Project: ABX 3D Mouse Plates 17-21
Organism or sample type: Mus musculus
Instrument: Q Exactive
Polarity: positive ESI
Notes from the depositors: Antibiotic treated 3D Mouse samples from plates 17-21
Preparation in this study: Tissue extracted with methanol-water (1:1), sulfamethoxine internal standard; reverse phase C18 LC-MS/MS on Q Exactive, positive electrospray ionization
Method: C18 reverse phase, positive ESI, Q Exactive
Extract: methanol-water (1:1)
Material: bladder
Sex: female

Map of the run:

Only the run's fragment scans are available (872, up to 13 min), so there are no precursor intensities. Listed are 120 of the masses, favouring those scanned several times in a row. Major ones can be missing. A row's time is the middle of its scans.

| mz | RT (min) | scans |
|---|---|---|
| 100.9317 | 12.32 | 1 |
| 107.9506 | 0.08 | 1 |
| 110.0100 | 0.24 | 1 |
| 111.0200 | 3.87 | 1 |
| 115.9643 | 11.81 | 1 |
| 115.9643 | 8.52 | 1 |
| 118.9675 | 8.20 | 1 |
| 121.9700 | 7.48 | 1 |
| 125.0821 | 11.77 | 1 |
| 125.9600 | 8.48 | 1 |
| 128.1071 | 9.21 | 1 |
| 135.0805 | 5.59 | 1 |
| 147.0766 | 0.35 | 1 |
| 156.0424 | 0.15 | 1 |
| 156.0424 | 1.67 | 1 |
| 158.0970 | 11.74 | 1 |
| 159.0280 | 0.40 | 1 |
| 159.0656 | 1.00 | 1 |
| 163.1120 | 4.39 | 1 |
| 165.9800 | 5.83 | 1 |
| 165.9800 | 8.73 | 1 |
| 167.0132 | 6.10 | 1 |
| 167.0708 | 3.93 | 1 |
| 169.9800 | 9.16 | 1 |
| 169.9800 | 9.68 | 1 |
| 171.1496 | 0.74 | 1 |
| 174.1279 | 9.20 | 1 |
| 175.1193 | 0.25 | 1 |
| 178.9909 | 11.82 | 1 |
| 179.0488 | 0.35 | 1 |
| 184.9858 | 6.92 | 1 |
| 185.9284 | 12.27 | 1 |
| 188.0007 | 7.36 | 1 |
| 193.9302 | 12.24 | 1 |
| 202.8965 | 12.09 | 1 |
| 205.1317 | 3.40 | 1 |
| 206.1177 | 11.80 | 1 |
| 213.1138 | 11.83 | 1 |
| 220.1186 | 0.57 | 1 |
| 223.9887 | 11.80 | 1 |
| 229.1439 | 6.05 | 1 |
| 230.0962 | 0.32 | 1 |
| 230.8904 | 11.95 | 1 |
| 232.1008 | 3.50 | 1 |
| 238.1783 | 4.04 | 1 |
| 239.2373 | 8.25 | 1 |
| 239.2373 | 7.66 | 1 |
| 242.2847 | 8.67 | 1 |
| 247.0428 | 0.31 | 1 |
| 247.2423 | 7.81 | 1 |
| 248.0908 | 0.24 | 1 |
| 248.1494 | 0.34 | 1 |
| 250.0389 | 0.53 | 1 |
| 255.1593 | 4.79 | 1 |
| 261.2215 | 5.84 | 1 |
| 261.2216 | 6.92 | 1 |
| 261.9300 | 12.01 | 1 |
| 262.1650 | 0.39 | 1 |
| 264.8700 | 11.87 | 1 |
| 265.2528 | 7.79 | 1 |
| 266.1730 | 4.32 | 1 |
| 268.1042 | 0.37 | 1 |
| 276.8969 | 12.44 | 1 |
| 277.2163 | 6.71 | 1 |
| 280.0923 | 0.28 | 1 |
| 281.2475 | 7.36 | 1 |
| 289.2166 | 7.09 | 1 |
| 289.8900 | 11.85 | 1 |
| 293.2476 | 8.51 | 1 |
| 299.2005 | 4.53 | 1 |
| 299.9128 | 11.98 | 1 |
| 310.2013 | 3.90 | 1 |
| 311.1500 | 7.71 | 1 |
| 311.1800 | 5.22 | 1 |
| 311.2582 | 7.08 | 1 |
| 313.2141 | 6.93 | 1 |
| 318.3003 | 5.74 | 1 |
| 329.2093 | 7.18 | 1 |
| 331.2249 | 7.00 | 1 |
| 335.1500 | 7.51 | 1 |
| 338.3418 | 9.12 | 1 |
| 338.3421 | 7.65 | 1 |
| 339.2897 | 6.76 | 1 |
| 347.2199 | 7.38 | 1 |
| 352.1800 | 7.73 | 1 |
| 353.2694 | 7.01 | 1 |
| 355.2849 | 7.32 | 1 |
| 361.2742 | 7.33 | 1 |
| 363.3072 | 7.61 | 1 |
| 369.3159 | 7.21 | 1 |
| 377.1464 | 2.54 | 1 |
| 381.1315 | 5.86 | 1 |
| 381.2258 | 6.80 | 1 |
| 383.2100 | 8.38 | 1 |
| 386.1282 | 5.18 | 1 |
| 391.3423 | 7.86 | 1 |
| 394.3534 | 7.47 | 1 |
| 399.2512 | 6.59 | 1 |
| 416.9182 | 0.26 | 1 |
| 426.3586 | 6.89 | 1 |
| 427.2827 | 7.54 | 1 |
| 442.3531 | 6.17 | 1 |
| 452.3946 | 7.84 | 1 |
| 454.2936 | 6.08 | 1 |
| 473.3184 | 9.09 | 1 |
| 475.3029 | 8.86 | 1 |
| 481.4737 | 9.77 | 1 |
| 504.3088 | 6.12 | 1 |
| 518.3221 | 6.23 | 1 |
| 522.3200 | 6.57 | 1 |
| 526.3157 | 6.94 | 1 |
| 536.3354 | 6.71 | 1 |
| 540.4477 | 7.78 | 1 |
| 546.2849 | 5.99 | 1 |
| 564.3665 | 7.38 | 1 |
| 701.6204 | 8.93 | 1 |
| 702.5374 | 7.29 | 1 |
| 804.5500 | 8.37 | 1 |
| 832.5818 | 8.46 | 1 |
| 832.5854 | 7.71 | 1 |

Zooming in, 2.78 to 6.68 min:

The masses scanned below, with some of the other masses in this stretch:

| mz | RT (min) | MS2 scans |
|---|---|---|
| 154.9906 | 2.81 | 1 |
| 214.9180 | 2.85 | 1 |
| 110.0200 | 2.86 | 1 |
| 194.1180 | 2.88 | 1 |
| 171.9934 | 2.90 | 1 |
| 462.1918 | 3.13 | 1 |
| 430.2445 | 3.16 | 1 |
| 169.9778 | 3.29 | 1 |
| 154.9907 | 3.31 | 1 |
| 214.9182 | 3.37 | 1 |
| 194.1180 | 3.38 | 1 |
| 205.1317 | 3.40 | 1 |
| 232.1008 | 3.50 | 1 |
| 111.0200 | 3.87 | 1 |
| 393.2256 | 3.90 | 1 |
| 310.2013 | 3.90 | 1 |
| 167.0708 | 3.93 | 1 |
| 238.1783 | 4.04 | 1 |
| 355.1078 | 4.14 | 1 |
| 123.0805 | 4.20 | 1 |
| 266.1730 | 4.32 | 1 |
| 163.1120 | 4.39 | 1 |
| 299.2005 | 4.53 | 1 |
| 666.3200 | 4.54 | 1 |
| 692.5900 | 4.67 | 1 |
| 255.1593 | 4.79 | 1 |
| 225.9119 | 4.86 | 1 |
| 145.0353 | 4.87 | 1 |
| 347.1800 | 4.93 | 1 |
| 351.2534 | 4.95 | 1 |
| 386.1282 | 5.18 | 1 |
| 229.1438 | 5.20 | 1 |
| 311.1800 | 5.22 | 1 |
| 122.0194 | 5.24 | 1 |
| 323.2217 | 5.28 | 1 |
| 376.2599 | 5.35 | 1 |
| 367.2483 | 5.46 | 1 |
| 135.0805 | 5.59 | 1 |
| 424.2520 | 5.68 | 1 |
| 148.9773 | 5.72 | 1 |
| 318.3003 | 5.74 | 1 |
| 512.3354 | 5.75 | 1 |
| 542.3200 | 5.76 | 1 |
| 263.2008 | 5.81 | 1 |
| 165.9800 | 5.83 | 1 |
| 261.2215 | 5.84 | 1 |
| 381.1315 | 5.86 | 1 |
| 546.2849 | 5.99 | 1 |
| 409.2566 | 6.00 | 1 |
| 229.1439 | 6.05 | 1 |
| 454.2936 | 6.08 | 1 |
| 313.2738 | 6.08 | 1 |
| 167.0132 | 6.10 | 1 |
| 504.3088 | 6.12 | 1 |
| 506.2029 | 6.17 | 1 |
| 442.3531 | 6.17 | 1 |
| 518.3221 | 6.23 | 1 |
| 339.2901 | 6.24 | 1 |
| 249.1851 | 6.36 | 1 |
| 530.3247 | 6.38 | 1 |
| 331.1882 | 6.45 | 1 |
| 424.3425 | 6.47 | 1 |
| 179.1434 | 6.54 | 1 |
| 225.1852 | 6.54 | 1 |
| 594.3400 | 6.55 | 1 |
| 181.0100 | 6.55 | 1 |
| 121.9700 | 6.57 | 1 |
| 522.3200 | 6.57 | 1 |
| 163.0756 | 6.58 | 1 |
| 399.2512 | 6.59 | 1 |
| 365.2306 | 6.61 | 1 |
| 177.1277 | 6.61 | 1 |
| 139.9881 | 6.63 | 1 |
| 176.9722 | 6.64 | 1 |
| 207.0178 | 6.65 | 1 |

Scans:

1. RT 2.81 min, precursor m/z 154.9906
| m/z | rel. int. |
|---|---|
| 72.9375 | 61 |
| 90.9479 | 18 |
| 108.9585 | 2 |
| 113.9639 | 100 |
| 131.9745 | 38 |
Reads as inorganic or metal-containing ion. Estimated probability 0.80.

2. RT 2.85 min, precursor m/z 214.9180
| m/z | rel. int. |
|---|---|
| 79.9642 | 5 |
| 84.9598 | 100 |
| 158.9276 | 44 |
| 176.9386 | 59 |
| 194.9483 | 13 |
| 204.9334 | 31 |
Reads as inorganic or metal-containing ion. Estimated probability 0.80.

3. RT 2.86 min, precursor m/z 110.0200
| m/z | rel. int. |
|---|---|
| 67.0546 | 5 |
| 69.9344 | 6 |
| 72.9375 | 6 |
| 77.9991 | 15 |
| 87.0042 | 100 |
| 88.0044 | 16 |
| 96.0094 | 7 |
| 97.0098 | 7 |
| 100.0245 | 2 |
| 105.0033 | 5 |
Reads as inorganic or metal-containing ion. This scan alone may not settle the call. Estimated probability 0.89.

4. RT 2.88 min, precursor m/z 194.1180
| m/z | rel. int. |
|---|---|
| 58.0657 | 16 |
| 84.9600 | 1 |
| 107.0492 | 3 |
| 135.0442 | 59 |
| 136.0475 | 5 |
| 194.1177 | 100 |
Tentatively (4-carboxyphenyl)methyl-trimethylazanium, C[N+](C)(C)Cc1ccc(C(=O)O)cc1 (C11H16NO2, [M]+). Estimated probability 0.58.
Candidates for C11H16NO2 [M]+, with the chance of each: (4-carboxyphenyl)methyl-trimethylazanium, C[N+](C)(C)Cc1ccc(C(=O)O)cc1, p=58%; (3-carboxyphenyl)methyl-trimethylazanium, C[N+](C)(C)Cc1cccc(C(=O)O)c1, p=6%; something else, p=36%
Annotated peaks: 194.1177 = C11H16NO2+ (precursor); 135.0442 = C8H7O2+ loss of C3H9N; 107.0492 = C7H7O+ loss of C4H9NO; 58.0657 = C3H8N+

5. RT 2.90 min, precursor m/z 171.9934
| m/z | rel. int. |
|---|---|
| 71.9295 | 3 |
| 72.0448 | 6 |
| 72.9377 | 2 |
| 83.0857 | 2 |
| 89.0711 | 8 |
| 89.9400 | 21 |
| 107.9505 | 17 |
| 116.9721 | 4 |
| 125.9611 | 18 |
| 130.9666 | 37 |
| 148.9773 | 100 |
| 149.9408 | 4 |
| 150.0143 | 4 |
Reads as inorganic or metal-containing ion. Estimated probability 0.80.

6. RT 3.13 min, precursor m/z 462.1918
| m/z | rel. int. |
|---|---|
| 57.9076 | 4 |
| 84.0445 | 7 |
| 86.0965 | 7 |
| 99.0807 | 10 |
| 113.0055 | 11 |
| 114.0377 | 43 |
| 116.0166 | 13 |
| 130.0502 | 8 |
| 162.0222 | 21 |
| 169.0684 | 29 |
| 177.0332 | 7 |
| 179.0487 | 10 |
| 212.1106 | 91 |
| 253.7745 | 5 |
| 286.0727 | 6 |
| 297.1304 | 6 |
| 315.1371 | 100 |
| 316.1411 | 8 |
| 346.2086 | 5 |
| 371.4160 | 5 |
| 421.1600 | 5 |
Ion formula probably C19H32N3O8S+. This scan alone may not settle the call. Estimated probability 0.64.
Annotated peaks: 315.1371 = C14H23N2O4S+; 297.1304 = C10H21N2O8+; 212.1106 = C11H18NOS+; 169.0684 = C9H13OS+; 162.0222 = C5H8NO3S+; 130.0502 = C5H8NO3+; 116.0166 = C4H6NOS+; 114.0377 = C5H8NS+; 113.0055 = C5H5OS+; 99.0807 = C6H11O+; 86.0965 = C5H12N+; 84.0445 = C4H6NO+

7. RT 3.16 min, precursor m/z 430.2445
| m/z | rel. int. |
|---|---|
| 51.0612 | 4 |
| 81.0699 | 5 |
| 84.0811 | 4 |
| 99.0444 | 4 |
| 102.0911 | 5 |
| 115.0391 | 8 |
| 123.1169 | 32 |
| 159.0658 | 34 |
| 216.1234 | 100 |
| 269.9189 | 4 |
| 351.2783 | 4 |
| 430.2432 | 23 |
[M+H]+ of C21H35NO8, probably COC(=O)CCC(=O)OCCN1C(C)(C)CC(OC(=O)CCC(=O)OC)CC1(C)C. Estimated probability 0.77. Likely class: Carboxylic acids and derivatives.
Candidates for C21H35NO8 [M+H]+, with the chance of each: COC(=O)CCC(=O)OCCN1C(C)(C)CC(OC(=O)CCC(=O)OC)CC1(C)C, p=77%; something else, p=23%
Annotated peaks: 430.2432 = C21H36NO8+ (precursor); 216.1234 = C10H18NO4+; 159.0658 = C7H11O4+ (*CCOC(=O)CCC(=O)OC); 123.1169 = C9H15+; 115.0391 = C5H7O3+ (*C(=O)CCC(=O)OC); 102.0911 = C5H12NO+; 99.0444 = C5H7O2+; 84.0811 = C5H10N+ tetrahydropyridinium (piperidine type); 81.0699 = C6H9+

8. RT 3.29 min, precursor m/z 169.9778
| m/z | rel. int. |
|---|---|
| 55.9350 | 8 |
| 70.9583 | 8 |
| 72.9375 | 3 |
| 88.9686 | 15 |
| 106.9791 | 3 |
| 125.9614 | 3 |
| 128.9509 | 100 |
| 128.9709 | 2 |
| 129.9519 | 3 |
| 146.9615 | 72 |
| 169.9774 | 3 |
Reads as inorganic or metal-containing ion. Estimated probability 0.80.

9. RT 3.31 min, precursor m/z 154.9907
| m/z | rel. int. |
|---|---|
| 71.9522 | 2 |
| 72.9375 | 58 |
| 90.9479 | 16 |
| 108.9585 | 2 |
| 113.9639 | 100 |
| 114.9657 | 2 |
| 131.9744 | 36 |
Reads as inorganic or metal-containing ion. Estimated probability 0.80.

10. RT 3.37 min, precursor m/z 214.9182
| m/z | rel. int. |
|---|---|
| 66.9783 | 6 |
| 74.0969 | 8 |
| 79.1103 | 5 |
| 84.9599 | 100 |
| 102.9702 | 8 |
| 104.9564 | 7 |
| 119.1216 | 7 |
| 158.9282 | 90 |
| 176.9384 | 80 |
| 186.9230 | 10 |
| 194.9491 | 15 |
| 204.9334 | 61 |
Reads as inorganic or metal-containing ion. Estimated probability 0.80.

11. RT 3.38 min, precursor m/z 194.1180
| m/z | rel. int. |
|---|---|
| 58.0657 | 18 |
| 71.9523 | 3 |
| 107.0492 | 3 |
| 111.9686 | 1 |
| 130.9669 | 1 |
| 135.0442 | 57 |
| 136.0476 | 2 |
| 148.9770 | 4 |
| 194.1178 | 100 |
Tentatively (4-carboxyphenyl)methyl-trimethylazanium, C[N+](C)(C)Cc1ccc(C(=O)O)cc1 (C11H16NO2, [M]+). Estimated probability 0.57.
Candidates for C11H16NO2 [M]+, with the chance of each: (4-carboxyphenyl)methyl-trimethylazanium, C[N+](C)(C)Cc1ccc(C(=O)O)cc1, p=57%; (3-carboxyphenyl)methyl-trimethylazanium, C[N+](C)(C)Cc1cccc(C(=O)O)c1, p=6%; something else, p=37%
Annotated peaks: 194.1178 = C11H16NO2+ (precursor); 135.0442 = C8H7O2+ loss of C3H9N; 107.0492 = C7H7O+ loss of C4H9NO; 58.0657 = C3H8N+

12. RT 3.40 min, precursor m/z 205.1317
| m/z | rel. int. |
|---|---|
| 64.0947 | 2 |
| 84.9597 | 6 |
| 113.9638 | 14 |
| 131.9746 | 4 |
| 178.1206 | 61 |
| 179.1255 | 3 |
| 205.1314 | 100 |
Composition C10H18N2NaO+; not identified further. Estimated probability 0.94.
Annotated peaks: 205.1314 = C10H18N2NaO+ (precursor); 178.1206 = C9H17NNaO+ loss of HCN

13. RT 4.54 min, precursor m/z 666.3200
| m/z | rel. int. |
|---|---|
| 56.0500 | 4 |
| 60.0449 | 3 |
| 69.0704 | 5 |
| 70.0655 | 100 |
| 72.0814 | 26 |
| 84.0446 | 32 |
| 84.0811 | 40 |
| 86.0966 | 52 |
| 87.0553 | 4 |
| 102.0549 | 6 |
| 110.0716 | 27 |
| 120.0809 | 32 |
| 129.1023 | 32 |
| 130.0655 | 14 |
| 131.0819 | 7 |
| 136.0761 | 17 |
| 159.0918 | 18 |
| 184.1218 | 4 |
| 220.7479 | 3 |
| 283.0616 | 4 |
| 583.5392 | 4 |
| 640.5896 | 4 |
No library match. Formula candidates: C27H48N5O14+ 0.15. Small ions: 159.0918 C10H11N2+, 136.0761 C8H10NO+, 131.0819 C5H11N2O2+, 130.0655 C9H8N+, 129.1023 C6H13N2O+, 120.0809 C8H10N+, 110.0716 C5H8N3+, 102.0549 C4H8NO2+, 86.0966 C5H12N+, 84.0811 C5H10N+, 84.0446 C4H6NO+, 72.0814 C4H10N+, 70.0655 C4H8N+. Possible markers: 159.0918 (tryptophan immonium), 136.0761 (tyrosine immonium), 120.0809 (phenylalanine immonium).

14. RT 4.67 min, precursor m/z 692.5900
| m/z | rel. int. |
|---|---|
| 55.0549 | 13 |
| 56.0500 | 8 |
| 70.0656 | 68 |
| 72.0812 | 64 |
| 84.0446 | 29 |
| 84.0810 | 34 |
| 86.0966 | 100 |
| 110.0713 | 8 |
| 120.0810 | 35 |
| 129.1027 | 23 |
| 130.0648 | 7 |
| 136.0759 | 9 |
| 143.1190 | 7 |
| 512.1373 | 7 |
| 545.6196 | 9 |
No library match. Formula: undetermined. Small ions: 136.0759 C8H10NO+, 130.0648 C9H8N+, 129.1027 C6H13N2O+, 120.0810 C8H10N+, 110.0713 C5H8N3+, 86.0966 C5H12N+, 84.0810 C5H10N+, 84.0446 C4H6NO+, 72.0812 C4H10N+, 70.0656 C4H8N+, 56.0500 C3H6N+, 55.0549 C4H7+. Possible markers: 120.0810 (phenylalanine immonium), 86.0966 (leucine or isoleucine immonium), 84.0810 (lysine or pipecolate immonium).

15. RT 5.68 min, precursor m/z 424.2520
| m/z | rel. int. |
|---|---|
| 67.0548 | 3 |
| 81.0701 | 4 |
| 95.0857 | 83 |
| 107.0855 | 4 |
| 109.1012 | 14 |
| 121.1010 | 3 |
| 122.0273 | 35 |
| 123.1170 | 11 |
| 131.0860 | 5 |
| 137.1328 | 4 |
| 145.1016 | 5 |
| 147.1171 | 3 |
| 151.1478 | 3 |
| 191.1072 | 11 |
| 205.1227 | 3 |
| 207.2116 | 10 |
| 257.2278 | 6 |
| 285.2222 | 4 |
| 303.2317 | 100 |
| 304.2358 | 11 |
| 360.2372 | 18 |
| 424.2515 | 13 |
Ion formula probably C23H38NO4S+. Estimated probability 0.75.
Annotated peaks: 424.2515 = C23H38NO4S+ (precursor); 360.2372 = C22H34NOS+ loss of CH2O2 + H2O; 303.2317 = C20H31O2+; 257.2278 = C19H29+; 207.2116 = C15H27+; 191.1072 = C12H15O2+; 145.1016 = C11H13+; 137.1328 = C10H17+; 131.0860 = C10H11+; 123.1170 = C9H15+; 122.0273 = C3H8NO2S+; 109.1012 = C8H13+; 107.0855 = C8H11+; 95.0857 = C7H11+

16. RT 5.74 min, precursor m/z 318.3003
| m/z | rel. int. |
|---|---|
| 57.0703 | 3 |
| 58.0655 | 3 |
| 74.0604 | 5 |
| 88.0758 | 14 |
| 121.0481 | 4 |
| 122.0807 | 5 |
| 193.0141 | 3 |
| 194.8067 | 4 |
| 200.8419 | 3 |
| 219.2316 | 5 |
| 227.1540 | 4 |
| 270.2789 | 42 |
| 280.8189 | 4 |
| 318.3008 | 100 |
Composition C18H40NO3+; not identified further. Estimated probability 0.99.
Candidates for C18H39NO3 [M+H]+, with the chance of each: N,N-bis(2-hydroxyethyl)tetradecan-1-amine oxide, CCCCCCCCCCCCCC[N+]([O-])(CCO)CCO, p=26%; something else, p=74%
Annotated peaks: 318.3008 = C18H40NO3+ (precursor); 270.2789 = C17H36NO+ loss of CH4O2; 122.0807 = C4H12NO3+; 88.0758 = C4H10NO+; 74.0604 = C3H8NO+; 58.0655 = C3H8N+; 57.0703 = C4H9+

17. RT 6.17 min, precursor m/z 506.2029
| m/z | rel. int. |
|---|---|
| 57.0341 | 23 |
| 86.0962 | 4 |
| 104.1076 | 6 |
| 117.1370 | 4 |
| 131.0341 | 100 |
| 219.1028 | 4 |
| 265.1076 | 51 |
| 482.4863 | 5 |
C25H32NO10+; most likely C25H28O10 as [M+NH4]+. No structure assigned. Estimated probability 0.94. Likely class: Benzene and substituted derivatives.
Candidates for C25H28O10 [M+NH4]+, with the chance of each: CC(C)(c1ccc(OCC(COC=O)OC=O)cc1)c1ccc(OCC(COC=O)OC=O)cc1 (in silico), p=21%; something else, p=79%
Annotated peaks: 265.1076 = C14H17O5+; 219.1028 = C13H15O3+; 131.0341 = C5H7O4+; 57.0341 = C3H5O+

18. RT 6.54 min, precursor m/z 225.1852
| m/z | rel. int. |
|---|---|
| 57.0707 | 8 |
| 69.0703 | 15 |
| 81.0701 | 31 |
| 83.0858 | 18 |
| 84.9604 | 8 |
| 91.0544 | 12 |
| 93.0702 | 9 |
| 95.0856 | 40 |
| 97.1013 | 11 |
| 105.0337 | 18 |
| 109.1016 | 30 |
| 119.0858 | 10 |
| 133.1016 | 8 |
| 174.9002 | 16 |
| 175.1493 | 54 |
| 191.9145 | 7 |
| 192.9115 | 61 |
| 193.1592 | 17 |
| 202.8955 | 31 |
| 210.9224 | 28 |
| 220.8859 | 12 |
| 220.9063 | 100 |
Ion formula probably C14H25O2+. Another ion of the same compound would help confirm this.

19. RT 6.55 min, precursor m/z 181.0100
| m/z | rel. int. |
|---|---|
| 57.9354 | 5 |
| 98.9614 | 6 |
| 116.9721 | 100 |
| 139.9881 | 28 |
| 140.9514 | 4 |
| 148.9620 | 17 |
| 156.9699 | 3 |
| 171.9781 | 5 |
Reads as inorganic or metal-containing ion. Estimated probability 0.80.

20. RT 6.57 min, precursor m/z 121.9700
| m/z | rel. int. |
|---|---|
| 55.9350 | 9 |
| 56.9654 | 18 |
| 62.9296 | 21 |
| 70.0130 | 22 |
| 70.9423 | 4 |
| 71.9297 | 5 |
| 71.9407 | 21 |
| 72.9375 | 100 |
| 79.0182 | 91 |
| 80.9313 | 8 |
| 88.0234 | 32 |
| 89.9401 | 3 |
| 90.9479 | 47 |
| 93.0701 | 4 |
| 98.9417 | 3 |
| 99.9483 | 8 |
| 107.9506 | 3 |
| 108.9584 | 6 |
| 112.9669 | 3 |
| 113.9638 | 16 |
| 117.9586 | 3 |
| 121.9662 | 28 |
Reads as inorganic or metal-containing ion. Estimated probability 0.80.

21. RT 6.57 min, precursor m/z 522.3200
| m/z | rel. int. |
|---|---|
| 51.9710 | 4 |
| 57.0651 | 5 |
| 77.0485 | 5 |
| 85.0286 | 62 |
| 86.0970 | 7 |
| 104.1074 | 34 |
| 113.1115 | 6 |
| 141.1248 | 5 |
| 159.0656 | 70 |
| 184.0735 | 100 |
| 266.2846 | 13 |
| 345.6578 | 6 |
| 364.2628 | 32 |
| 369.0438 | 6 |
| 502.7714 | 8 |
A weak lead: PE O-20:2;O, C25H48NO8P, [M+H]+. Estimated probability 0.90.
Annotated peaks: 364.2628 = C18H39NO4P+; 266.2846 = C18H36N+; 184.0735 = C5H15NO4P+; 159.0656 = C7H11O4+; 104.1074 = C5H14NO+; 86.0970 = C5H12N+; 85.0286 = C4H5O2+

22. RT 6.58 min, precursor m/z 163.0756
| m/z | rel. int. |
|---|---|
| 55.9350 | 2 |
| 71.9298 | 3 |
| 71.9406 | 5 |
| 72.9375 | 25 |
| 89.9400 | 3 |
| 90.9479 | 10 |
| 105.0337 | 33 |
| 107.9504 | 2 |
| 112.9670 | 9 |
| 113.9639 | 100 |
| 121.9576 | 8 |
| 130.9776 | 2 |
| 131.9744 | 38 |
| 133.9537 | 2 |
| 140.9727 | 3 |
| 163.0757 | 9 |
Composition C10H11O2+; not identified further. Much of the strong signal is not assigned to this ion.

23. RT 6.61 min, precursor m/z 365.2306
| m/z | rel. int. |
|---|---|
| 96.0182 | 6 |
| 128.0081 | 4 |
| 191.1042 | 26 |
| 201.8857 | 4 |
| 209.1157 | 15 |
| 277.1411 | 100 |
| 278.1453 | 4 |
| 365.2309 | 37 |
A weak lead: FA 18:2;O3 methyl ester, C19H34O5, [M+Na]+. This scan alone may not settle the call. Estimated probability 0.60.
Annotated peaks: 365.2309 = C19H34NaO5+ (precursor); 277.1411 = C14H22NaO4+ loss of C5H12O; 209.1157 = C10H18NaO3+; 191.1042 = C10H16NaO2+

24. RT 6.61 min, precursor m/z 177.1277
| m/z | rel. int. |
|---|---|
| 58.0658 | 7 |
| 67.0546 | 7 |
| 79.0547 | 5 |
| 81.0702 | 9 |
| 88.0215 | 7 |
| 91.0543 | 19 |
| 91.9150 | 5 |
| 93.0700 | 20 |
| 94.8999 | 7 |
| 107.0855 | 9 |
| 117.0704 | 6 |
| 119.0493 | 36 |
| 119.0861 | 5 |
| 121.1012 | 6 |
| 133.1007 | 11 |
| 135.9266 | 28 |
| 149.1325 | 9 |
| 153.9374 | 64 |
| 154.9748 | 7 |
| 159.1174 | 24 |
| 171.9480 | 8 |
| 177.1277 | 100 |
Composition C12H17O+; not identified further. Estimated probability 1.00.
Annotated peaks: 177.1277 = C12H17O+ (precursor); 159.1174 = C12H15+ loss of H2O; 149.1325 = C11H17+ loss of CO; 133.1007 = C10H13+ loss of C2H4O; 121.1012 = C9H13+ loss of C3H4O; 119.0861 = C9H11+ loss of C3H6O; 119.0493 = C8H7O+ loss of C4H10; 117.0704 = C9H9+ loss of C3H8O; 107.0855 = C8H11+ loss of C4H6O; 93.0700 = C7H9+ loss of C5H8O; 91.0543 = C7H7+ loss of C5H10O; 81.0702 = C6H9+ loss of C6H8O; 79.0547 = C6H7+ loss of C6H10O; 67.0546 = C5H7+

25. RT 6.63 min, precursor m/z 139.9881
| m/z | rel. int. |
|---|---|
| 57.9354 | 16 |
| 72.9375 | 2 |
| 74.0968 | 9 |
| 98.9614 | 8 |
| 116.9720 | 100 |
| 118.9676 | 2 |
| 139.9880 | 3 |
Reads as inorganic or metal-containing ion. This scan alone may not settle the call. Estimated probability 0.78.

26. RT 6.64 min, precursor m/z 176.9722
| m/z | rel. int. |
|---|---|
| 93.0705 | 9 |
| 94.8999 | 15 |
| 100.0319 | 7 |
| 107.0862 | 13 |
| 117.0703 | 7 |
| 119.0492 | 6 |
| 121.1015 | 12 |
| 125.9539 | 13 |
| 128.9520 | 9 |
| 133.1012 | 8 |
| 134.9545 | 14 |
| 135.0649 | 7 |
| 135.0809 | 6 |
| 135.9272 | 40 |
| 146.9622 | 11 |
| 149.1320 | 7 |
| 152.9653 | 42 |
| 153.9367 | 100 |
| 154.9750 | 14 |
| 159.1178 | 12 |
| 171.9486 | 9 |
Reads as inorganic or metal-containing ion. Estimated probability 0.80.

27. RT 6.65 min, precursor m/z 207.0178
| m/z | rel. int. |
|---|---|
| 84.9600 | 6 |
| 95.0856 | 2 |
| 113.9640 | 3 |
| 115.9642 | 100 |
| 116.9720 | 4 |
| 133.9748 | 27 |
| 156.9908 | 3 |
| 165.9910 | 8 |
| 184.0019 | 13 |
Reads as inorganic or metal-containing ion. Estimated probability 0.80.

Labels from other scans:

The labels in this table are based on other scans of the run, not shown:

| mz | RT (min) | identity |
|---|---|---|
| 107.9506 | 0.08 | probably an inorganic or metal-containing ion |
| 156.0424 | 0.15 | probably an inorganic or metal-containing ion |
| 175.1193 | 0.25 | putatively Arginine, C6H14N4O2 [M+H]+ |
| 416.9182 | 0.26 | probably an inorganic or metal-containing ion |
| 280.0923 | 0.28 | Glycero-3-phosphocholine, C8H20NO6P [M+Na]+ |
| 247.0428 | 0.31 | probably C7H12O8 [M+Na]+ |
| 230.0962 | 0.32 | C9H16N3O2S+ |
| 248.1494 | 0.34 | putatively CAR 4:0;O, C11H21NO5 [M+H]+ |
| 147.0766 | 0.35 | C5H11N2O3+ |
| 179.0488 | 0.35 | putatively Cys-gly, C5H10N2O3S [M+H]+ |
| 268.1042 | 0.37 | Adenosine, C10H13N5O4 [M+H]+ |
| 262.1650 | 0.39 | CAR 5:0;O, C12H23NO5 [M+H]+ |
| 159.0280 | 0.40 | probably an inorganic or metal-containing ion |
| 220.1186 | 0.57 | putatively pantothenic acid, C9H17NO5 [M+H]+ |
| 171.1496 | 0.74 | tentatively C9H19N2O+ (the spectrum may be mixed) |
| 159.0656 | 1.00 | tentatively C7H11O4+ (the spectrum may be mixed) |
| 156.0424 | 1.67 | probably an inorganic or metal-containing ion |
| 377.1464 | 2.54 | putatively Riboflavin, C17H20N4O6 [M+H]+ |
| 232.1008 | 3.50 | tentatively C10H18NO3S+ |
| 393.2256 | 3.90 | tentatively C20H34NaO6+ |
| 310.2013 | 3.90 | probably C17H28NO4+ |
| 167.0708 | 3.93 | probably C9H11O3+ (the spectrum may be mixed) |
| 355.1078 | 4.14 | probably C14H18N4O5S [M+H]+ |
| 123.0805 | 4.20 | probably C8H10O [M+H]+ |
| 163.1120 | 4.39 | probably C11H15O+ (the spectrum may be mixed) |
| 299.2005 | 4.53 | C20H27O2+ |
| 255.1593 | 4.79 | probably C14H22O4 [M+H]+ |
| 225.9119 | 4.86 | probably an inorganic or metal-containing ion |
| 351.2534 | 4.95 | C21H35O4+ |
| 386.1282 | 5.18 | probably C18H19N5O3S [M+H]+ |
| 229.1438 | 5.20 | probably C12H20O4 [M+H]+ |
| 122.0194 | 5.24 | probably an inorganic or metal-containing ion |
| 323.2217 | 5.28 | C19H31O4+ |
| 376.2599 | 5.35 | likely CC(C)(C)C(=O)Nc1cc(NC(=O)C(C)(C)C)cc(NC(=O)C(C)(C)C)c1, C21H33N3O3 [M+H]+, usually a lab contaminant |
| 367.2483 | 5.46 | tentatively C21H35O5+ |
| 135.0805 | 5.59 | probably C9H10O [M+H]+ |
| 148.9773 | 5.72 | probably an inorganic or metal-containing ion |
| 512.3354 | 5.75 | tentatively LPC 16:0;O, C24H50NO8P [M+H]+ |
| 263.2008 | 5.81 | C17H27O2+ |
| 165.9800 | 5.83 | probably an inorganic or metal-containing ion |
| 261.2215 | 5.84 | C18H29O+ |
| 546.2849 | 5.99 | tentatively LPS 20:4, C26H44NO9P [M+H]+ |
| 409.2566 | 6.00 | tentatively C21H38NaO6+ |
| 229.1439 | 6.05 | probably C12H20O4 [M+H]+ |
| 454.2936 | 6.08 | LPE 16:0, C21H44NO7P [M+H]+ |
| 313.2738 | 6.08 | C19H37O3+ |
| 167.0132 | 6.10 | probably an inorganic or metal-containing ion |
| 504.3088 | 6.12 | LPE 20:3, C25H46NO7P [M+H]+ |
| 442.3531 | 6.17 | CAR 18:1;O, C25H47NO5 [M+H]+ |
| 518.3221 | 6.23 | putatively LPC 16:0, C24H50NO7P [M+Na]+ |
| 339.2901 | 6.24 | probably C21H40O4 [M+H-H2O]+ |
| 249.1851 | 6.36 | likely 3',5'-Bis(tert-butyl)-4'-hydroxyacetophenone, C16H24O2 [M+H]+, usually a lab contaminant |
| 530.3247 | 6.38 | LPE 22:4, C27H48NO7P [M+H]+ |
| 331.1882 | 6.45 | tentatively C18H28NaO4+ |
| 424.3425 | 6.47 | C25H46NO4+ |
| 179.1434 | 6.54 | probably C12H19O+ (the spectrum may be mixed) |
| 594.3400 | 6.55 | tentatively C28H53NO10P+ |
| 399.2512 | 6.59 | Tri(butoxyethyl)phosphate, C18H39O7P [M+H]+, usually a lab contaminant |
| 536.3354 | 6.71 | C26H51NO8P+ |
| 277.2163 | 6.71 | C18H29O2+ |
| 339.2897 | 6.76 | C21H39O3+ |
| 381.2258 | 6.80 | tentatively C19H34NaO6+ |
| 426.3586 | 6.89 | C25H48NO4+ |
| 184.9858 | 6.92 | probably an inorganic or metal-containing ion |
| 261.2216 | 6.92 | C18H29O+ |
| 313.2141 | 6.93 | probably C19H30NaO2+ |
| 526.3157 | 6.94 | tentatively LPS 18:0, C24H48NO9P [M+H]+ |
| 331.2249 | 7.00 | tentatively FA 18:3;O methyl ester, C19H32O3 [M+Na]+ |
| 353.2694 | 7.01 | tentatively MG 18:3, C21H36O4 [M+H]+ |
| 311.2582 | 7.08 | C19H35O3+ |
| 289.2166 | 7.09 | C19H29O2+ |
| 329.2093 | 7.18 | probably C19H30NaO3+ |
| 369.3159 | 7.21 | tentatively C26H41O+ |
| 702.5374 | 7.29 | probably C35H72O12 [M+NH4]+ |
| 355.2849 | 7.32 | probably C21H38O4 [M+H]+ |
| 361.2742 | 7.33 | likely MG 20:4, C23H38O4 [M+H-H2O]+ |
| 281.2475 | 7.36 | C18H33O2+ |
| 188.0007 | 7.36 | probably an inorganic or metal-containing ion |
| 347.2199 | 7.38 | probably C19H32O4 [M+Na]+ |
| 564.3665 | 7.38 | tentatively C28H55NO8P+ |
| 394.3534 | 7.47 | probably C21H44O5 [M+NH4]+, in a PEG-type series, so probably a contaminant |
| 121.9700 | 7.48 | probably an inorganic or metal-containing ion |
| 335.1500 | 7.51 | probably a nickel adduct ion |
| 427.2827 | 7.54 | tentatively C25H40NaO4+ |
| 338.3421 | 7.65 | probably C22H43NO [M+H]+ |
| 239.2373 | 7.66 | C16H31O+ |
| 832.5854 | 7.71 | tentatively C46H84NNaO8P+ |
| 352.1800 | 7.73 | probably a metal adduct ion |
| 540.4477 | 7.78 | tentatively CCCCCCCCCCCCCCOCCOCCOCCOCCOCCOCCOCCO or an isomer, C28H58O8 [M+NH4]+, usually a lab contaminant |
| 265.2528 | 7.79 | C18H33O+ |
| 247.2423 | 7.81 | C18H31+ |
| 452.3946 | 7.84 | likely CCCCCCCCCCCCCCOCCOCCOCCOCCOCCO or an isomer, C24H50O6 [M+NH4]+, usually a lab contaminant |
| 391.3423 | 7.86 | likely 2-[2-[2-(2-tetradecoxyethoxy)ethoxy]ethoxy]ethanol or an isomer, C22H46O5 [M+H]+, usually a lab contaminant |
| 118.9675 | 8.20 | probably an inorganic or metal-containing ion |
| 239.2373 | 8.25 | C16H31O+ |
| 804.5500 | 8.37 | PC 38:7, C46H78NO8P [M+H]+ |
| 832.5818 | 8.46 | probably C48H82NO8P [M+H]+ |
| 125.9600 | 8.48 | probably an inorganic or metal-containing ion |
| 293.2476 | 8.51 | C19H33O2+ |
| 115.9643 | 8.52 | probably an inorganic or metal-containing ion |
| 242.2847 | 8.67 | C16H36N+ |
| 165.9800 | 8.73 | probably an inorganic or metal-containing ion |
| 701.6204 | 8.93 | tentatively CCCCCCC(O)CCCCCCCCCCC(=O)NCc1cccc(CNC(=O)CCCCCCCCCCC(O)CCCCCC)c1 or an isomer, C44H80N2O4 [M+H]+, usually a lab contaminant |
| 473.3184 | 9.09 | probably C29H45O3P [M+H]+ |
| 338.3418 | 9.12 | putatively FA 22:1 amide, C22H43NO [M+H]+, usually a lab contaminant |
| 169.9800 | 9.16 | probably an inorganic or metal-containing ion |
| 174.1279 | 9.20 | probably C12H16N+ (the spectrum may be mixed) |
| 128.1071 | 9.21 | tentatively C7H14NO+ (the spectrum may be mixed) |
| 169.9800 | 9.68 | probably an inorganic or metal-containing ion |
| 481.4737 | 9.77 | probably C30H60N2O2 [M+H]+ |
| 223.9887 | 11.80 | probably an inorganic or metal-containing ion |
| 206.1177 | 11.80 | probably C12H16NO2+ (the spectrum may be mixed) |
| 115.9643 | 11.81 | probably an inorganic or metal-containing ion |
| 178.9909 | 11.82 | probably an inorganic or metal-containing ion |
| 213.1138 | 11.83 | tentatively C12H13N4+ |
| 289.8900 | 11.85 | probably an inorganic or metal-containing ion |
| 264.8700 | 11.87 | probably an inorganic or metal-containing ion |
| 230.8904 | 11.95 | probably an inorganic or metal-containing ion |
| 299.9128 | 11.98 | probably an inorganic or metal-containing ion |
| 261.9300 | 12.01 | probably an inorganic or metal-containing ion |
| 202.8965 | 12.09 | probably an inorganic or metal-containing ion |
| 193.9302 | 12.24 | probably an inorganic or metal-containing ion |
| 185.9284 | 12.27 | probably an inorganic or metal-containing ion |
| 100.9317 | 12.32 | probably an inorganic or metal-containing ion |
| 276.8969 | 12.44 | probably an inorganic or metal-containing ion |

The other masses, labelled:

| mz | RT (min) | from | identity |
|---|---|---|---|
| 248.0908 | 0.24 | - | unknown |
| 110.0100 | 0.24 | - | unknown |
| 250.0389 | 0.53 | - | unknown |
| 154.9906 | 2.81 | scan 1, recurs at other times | probably an inorganic or metal-containing ion (perhaps background, or a peak's tail) |
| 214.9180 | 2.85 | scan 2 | probably an inorganic or metal-containing ion |
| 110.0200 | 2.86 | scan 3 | probably an inorganic or metal-containing ion |
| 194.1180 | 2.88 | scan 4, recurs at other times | tentatively (4-carboxyphenyl)methyl-trimethylazanium, C11H16NO2 [M]+, usually a lab contaminant (perhaps background, or a peak's tail) |
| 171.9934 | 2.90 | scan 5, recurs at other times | probably an inorganic or metal-containing ion (perhaps background, or a peak's tail) |
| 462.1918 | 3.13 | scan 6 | tentatively C19H32N3O8S+ |
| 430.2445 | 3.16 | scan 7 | likely COC(=O)CCC(=O)OCCN1C(C)(C)CC(OC(=O)CCC(=O)OC)CC1(C)C, C21H35NO8 [M+H]+, usually a lab contaminant |
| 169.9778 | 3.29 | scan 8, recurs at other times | probably an inorganic or metal-containing ion (perhaps background, or a peak's tail) |
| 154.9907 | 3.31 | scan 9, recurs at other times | probably an inorganic or metal-containing ion (perhaps background, or a peak's tail) |
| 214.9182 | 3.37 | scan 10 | probably an inorganic or metal-containing ion |
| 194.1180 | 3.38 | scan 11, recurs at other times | tentatively (4-carboxyphenyl)methyl-trimethylazanium, C11H16NO2 [M]+, usually a lab contaminant (perhaps background, or a peak's tail) |
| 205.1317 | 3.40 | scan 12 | C10H18N2NaO+ |
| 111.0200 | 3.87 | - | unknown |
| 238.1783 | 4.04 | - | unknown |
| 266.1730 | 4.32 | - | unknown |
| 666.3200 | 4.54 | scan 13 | unknown |
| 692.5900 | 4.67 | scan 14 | unknown |
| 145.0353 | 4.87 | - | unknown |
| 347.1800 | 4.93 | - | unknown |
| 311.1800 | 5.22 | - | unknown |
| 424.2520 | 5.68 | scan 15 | tentatively C23H38NO4S+ |
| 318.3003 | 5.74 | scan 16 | C18H40NO3+ |
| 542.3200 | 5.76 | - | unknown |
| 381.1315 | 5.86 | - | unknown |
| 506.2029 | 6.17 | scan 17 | probably C25H28O10 [M+NH4]+ |
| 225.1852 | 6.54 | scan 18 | tentatively C14H25O2+ |
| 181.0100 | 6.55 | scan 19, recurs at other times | probably an inorganic or metal-containing ion (perhaps background, or a peak's tail) |
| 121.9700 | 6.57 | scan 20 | probably an inorganic or metal-containing ion |
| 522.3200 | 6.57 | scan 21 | tentatively PE O-20:2;O, C25H48NO8P [M+H]+ |
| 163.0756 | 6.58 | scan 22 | probably C10H11O2+ (the spectrum may be mixed) |
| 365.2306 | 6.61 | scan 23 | tentatively FA 18:2;O3 methyl ester, C19H34O5 [M+Na]+ |
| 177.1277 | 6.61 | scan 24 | C12H17O+ |
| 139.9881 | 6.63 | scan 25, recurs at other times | probably an inorganic or metal-containing ion (perhaps background, or a peak's tail) |
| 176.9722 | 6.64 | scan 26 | probably an inorganic or metal-containing ion |
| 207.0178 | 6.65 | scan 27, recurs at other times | probably an inorganic or metal-containing ion (perhaps background, or a peak's tail) |
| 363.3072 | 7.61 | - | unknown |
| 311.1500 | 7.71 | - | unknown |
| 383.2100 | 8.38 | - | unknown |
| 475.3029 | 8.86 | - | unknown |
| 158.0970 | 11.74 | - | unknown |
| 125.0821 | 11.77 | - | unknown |